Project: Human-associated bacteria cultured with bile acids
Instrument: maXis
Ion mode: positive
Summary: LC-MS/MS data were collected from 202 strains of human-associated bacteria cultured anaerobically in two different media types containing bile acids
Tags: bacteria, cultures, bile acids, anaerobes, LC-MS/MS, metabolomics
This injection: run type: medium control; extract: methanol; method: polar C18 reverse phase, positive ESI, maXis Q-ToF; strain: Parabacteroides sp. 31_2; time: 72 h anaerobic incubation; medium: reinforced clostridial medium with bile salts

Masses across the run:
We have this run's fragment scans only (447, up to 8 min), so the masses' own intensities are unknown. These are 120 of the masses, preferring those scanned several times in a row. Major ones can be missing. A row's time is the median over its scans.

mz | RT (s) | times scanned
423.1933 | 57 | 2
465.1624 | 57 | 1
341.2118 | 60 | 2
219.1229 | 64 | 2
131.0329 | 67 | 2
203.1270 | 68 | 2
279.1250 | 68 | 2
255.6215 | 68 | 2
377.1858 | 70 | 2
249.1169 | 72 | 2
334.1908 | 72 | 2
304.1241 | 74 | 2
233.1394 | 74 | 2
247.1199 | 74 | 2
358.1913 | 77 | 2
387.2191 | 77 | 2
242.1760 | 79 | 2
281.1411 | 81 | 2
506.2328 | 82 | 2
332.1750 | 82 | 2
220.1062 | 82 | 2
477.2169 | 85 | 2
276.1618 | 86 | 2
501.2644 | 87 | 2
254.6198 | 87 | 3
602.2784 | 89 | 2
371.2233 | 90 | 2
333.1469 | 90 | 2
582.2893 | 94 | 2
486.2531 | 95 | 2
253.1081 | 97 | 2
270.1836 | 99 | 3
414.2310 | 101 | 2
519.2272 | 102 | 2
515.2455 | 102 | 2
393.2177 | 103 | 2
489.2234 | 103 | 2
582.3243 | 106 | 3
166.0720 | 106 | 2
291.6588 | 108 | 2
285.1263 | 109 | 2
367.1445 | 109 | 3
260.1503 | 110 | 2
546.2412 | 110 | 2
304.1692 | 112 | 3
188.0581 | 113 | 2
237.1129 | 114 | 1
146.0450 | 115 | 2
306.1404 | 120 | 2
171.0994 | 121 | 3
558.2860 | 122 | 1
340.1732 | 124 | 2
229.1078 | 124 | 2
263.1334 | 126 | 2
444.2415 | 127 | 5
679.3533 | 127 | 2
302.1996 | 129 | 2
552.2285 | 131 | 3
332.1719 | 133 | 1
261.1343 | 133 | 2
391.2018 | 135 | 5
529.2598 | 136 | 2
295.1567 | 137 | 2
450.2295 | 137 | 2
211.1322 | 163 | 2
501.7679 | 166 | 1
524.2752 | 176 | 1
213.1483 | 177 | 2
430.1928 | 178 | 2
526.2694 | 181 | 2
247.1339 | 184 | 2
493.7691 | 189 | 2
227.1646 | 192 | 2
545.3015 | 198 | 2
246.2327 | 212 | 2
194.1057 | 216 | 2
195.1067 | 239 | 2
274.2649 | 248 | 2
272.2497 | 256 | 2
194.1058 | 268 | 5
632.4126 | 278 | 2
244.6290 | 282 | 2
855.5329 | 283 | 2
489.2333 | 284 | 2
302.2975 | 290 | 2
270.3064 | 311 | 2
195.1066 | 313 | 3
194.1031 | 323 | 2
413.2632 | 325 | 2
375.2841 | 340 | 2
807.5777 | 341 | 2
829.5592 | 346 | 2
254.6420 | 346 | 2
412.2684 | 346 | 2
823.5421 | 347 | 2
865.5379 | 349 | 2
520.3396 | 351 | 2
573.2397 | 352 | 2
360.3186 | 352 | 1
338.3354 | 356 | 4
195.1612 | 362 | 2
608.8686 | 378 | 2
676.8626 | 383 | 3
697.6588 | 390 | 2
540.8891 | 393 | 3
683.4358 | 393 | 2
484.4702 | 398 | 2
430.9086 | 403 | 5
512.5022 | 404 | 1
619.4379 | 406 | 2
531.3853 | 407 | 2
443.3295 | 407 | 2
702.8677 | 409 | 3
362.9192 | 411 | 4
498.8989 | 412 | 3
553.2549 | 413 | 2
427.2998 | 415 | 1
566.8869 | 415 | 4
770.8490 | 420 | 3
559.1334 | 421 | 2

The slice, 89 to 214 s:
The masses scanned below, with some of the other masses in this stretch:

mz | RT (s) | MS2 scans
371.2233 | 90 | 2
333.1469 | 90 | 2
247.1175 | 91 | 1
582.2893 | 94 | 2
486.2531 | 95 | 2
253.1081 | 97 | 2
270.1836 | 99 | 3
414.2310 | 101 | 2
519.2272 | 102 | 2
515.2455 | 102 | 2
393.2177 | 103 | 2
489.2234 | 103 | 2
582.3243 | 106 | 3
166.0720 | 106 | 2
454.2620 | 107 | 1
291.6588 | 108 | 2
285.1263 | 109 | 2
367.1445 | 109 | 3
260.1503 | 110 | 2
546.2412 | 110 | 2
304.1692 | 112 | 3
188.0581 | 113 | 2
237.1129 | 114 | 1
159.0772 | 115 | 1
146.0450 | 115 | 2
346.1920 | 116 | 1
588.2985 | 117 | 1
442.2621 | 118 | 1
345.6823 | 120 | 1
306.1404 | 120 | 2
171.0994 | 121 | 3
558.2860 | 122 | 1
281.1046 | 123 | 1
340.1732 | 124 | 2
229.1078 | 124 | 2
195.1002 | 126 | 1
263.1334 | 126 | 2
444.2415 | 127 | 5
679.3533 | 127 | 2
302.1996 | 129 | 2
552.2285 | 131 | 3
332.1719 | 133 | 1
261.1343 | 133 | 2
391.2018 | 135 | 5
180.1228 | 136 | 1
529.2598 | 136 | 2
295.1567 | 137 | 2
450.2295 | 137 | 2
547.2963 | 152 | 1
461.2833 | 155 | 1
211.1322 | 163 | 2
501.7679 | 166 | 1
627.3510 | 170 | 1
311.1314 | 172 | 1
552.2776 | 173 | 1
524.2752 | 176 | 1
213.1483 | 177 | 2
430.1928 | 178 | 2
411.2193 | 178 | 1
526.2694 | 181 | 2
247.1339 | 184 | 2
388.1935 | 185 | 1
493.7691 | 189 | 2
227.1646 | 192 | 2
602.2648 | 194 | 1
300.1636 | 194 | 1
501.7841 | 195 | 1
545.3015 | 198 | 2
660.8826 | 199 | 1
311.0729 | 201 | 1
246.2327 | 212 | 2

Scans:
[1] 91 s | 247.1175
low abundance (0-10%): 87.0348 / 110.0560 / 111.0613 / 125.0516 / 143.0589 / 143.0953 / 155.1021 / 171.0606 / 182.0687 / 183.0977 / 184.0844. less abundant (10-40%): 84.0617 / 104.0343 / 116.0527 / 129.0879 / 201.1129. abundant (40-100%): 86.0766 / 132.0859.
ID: Losses from the precursor: CH2O2 to 201.1129.

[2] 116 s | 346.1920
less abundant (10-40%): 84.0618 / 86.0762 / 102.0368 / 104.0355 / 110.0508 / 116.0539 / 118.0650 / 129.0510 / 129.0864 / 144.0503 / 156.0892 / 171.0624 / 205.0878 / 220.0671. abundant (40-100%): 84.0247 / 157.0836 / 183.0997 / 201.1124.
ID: By mass alone: 118.0650 C8H8N+.

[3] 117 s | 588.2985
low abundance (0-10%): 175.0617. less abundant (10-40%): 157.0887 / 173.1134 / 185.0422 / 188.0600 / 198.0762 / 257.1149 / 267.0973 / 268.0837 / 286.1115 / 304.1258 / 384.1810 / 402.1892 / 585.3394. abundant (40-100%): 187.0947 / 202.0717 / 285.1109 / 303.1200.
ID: C24H42N7O10+; most likely C24H41N7O10 as [M+H]+. No structure assigned. (p = 0.87). Class: Carboxylic acids and derivatives. A better scan would help confirm this.
Peak formulas, by exact mass:
m/z 157.0887 C11H11N+•
m/z 175.0617 C8H7N4O+
m/z 257.1149 C12H13N6O+
m/z 268.0837 C13H10N5O2+

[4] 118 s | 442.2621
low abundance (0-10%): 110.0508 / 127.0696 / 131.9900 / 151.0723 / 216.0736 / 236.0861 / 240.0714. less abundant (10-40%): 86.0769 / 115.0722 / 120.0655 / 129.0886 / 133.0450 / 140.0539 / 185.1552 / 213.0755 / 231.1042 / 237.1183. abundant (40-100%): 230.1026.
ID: By mass alone: 120.0655 C4H10NO3+.

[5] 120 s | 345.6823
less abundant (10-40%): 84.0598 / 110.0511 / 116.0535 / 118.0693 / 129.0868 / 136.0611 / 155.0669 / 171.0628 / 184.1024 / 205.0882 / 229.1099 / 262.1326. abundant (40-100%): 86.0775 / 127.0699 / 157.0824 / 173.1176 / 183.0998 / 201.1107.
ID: Not annotated.

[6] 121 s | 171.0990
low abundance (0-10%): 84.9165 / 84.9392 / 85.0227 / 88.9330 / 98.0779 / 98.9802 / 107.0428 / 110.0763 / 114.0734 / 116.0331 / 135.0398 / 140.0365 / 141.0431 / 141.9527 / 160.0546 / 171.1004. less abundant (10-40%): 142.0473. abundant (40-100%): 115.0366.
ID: Best ion formula, uncertain: C7H16NaO3+. (p = 0.75).
Structure candidates for C7H16O3 [M+Na]+, most likely first:
0.29 3-[(2-methylpropan-2-yl)oxy]propane-1,2-diol, CC(C)(C)OCC(O)CO
0.06 2-[(2-methylpropan-2-yl)oxy]propane-1,3-diol, CC(C)(C)OC(CO)CO
0.65 other
Peak formulas, by exact mass:
m/z 115.0366 C3H8NaO3+
m/z 171.1004 precursor

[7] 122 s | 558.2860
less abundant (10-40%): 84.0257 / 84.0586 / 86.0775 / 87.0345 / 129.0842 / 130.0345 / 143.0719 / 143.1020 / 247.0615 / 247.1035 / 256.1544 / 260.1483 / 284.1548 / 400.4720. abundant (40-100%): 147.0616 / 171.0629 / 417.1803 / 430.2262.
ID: C23H40N7O9+; most likely C23H39N7O9 as [M+H]+. No structure assigned. A better scan would help confirm this. (p = 0.70).
Peak formulas, by exact mass:
m/z 247.1035 C8H15N4O5+
m/z 260.1483 C12H22NO5+
m/z 284.1548 C8H22N5O6+
m/z 430.2262 C13H32N7O9+

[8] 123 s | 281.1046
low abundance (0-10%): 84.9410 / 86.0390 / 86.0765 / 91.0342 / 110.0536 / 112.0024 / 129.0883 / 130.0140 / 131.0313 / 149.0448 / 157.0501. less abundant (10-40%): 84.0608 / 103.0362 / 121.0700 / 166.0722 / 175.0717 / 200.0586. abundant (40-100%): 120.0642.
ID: Reads as magnesium adduct ion (MgC11H19N3O2S+). (p = 0.56)

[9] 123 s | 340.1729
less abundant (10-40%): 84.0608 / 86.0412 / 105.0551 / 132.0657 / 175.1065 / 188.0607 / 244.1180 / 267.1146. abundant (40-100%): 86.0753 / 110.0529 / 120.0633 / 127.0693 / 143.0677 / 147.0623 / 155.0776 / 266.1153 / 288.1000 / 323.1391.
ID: By mass alone: 132.0657 C5H10NO3+, 105.0551 C4H9O3+.

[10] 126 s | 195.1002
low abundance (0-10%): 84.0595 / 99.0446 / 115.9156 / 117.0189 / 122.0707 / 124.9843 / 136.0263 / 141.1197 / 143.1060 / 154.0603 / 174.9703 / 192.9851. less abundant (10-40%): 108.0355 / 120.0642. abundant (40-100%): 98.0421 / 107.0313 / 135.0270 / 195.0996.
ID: By mass alone: 154.0603 C6H8N3O2+, 122.0707 C6H8N3+.

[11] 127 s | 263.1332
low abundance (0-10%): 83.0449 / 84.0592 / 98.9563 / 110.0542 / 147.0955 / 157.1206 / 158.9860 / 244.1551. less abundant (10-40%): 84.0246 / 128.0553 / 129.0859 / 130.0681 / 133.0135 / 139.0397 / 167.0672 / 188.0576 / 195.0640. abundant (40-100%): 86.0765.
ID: Unknown.

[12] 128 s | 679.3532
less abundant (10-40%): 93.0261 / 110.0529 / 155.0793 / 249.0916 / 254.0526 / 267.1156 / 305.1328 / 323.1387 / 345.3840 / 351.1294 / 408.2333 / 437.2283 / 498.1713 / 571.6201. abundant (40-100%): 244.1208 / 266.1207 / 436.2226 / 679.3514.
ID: Best ion formula, uncertain: C29H47N10O9+. A better scan would help confirm this. (p = 0.73).
Structure candidates for C29H46N10O9 [M+H]+, most likely first:
0.22 CC(C)CC(NC(=O)CNC(=O)C(CCC(N)=O)NC(=O)C(N)Cc1cnc[nH]1)C(=O)N1CCCC1C(=O)NC(CCC(N)=O)C(=O)O
0.05 CC(NC(=O)C(NC(=O)C(Cc1cnc[nH]1)NC(=O)C(N)CCC(N)=O)C(C)C)C(=O)N1CCCC1C(=O)NC(CCC(N)=O)C(=O)O (in silico)
0.73 other
Peak formulas, by exact mass:
m/z 244.1208 C14H16N2O2+•
m/z 498.1713 C17H24N9O9+
m/z 679.3514 precursor

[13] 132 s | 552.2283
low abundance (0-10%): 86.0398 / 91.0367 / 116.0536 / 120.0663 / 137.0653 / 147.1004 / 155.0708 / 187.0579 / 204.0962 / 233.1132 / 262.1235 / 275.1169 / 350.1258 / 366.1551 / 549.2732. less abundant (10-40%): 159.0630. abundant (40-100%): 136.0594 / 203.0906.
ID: C24H34N5O10+; most likely C24H33N5O10 as [M+H]+. No structure assigned. (p = 0.88). Class: Polypeptides. A better scan would help confirm this.
Structure candidates for C24H33N5O10 [M+H]+, most likely first:
0.44 CC(NC(=O)C(N)CC(=O)O)C(=O)NC(Cc1ccc(O)cc1)C(=O)N1CCCC1C(=O)NC(CO)C(=O)O
0.56 other
Peak formulas, by exact mass:
m/z 155.0708 C8H11O3+
m/z 203.0906 C9H15O5+
m/z 366.1551 C18H24NO7+

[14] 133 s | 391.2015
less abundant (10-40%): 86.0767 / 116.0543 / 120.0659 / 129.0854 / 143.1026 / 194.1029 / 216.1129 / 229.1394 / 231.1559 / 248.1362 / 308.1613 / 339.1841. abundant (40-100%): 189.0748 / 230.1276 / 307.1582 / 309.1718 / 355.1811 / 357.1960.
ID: Losses from the precursor: 2 H2O to 355.1811. By mass alone: 120.0659 C4H10NO3+. Ranked ion formulas (unconfirmed): C16H31N4O5S+, score 0.10.

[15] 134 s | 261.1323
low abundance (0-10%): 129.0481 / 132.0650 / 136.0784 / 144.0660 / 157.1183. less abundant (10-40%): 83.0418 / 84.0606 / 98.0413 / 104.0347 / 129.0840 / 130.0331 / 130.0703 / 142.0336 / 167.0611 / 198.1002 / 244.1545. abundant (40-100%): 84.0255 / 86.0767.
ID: Not annotated.

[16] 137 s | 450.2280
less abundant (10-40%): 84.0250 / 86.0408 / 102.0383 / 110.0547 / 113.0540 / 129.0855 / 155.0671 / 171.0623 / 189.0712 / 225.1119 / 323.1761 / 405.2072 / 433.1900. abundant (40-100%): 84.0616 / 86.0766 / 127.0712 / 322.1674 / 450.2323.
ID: Losses from the precursor: CH3NO to 405.2072.

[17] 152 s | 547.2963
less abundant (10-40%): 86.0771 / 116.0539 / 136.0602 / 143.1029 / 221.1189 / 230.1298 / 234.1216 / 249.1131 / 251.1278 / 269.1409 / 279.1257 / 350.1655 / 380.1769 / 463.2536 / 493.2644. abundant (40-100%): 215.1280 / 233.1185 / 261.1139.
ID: Losses from the precursor: 3 H2O to 493.2644.

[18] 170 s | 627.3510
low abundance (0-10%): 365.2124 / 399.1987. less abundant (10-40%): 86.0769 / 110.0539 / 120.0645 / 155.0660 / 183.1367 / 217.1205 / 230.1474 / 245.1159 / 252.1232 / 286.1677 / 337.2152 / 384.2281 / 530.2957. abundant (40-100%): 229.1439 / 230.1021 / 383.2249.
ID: Tentatively Isoleucine, L-prolyl-phenylalanyl-prolylglycyl-prolyl-, CCC(C)C(NC(=O)C1CCCN1C(=O)CNC(=O)C1CCCN1C(=O)C(Cc1ccccc1)NC(=O)C1CCCN1)C(=O)O or a related isomer (C32H46N6O7, [M+H]+). A better scan would help confirm this. (p = 0.55).
Peak formulas, by exact mass:
m/z 155.0660 C3H11N2O5+
m/z 217.1205 C10H13N6+
m/z 230.1021 C10H16NO5+
m/z 383.2249 C13H31N6O7+
m/z 399.1987 C16H27N6O6+
m/z 530.2957 C27H40N5O6+

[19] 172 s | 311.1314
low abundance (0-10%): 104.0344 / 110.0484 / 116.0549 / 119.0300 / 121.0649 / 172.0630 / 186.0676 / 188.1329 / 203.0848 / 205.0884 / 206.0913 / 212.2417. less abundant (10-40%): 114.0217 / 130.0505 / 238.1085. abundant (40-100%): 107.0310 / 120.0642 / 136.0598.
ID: By mass alone: 130.0505 C5H8NO3+, 104.0344 C3H6NO3+.

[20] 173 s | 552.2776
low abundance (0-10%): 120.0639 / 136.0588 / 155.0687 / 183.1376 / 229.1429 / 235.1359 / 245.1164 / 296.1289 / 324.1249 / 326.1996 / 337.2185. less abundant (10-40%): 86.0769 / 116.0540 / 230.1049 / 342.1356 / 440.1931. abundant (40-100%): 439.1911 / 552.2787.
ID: Best ion formula, uncertain: C27H39N5NaO6+. A better scan would help confirm this.

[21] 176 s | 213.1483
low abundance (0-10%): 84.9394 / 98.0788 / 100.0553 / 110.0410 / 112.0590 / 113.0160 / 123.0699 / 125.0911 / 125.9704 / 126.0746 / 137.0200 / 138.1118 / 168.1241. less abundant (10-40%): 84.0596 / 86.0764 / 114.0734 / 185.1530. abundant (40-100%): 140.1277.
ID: Losses from the precursor: CO to 185.1530.

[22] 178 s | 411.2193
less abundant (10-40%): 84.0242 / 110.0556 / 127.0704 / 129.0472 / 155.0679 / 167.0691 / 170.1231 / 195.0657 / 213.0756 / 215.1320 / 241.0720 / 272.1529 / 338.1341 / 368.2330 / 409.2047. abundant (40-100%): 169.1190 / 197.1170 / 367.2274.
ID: Best ion formula, uncertain: C23H28FN4O2+. A better scan would help confirm this.

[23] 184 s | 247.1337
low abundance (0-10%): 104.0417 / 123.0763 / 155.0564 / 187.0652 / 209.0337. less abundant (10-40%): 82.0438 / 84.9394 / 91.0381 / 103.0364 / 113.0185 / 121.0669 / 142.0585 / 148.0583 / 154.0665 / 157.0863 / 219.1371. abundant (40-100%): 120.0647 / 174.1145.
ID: By mass alone: 91.0381 C3H7O3+.

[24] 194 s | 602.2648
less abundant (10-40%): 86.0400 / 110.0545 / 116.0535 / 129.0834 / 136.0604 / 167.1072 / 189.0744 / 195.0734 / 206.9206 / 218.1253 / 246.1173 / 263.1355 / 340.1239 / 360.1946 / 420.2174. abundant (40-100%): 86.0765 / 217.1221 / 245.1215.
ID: C29H40N5O7S+; most likely C29H39N5O7S as [M+H]+. No structure assigned. A better scan would help confirm this. (p = 0.88).
Structure candidates for C29H39N5O7S [M+H]+, most likely first:
0.18 CSCCC(NC(=O)C1CCC(=O)N1)C(=O)N1CCCC1C(=O)NC(Cc1ccccc1)C(=O)N1CCCC1C(=O)O (in silico)
0.82 other
Peak formulas, by exact mass:
m/z 116.0535 C5H10NS+
m/z 136.0604 C4H10NO4+
m/z 167.1072 C10H15O2+
m/z 217.1221 C14H17O2+
m/z 245.1215 C12H21O3S+
m/z 246.1173 C11H20NO3S+
m/z 263.1355 C9H19N4O5+

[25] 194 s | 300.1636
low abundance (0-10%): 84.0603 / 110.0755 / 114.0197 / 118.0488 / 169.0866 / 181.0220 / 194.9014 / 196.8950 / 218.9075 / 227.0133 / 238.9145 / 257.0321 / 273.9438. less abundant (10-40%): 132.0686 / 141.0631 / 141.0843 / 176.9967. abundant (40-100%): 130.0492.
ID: By mass alone: 169.0866 C9H13O3+, 130.0492 C5H8NO3+.

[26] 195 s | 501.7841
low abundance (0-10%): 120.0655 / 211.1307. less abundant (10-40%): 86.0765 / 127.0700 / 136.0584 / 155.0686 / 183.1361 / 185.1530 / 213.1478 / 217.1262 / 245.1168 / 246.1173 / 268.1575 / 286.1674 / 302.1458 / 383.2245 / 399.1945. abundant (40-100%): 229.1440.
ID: By mass alone: 120.0655 C4H10NO3+.

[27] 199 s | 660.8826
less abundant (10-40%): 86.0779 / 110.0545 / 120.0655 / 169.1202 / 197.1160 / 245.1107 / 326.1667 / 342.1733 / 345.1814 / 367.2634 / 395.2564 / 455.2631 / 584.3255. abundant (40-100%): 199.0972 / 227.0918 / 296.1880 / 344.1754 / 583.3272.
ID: By mass alone: 120.0655 C4H10NO3+.

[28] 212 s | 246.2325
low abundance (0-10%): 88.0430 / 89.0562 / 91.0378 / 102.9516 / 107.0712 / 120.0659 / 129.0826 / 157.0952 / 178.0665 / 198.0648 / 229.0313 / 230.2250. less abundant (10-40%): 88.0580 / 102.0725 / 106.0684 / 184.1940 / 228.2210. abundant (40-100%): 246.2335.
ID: Losses from the precursor: H2O to 228.2210.

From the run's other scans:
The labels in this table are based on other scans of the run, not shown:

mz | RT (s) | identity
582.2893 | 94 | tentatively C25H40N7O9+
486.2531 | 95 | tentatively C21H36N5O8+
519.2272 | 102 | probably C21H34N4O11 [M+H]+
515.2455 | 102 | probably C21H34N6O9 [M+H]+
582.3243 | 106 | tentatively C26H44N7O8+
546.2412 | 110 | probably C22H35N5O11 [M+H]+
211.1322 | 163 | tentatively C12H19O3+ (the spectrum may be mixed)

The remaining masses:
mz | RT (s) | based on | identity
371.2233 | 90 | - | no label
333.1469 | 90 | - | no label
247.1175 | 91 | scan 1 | no label
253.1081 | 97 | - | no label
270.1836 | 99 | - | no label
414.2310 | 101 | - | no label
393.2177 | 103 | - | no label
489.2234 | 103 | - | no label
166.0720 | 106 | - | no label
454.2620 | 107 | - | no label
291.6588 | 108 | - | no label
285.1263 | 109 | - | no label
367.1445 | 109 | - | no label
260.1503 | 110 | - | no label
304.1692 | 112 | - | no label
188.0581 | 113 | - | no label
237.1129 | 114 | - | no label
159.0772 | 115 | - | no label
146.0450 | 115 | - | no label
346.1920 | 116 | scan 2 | no label
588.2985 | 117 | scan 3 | probably C24H41N7O10 [M+H]+
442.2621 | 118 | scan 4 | no label
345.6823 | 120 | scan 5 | no label
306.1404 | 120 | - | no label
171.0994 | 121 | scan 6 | tentatively C7H16NaO3+
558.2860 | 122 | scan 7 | probably C23H39N7O9 [M+H]+
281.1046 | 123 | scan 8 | probably a magnesium adduct ion
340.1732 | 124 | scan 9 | no label
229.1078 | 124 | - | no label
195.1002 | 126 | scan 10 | no label
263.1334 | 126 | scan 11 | no label
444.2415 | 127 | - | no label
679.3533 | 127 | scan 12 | tentatively C29H47N10O9+
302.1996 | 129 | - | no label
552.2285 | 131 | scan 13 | probably C24H33N5O10 [M+H]+
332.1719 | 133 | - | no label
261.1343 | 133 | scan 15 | no label
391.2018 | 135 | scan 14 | no label
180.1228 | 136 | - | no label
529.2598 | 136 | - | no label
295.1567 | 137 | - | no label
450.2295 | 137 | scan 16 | no label
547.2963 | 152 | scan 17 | no label
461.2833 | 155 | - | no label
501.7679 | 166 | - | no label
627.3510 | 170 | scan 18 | tentatively Isoleucine, L-prolyl-phenylalanyl-prolylglycyl-prolyl- or an isomer, C32H46N6O7 [M+H]+
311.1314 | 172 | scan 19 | no label
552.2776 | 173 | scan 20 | tentatively C27H39N5NaO6+
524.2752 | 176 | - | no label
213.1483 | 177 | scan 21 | no label
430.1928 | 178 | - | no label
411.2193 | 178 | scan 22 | tentatively C23H28FN4O2+
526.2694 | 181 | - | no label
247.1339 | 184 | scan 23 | no label
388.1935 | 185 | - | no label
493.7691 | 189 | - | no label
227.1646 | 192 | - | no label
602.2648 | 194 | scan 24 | probably C29H39N5O7S [M+H]+
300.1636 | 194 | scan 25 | no label
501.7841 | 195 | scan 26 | no label
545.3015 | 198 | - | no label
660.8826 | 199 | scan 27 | no label
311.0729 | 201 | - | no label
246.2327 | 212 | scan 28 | no label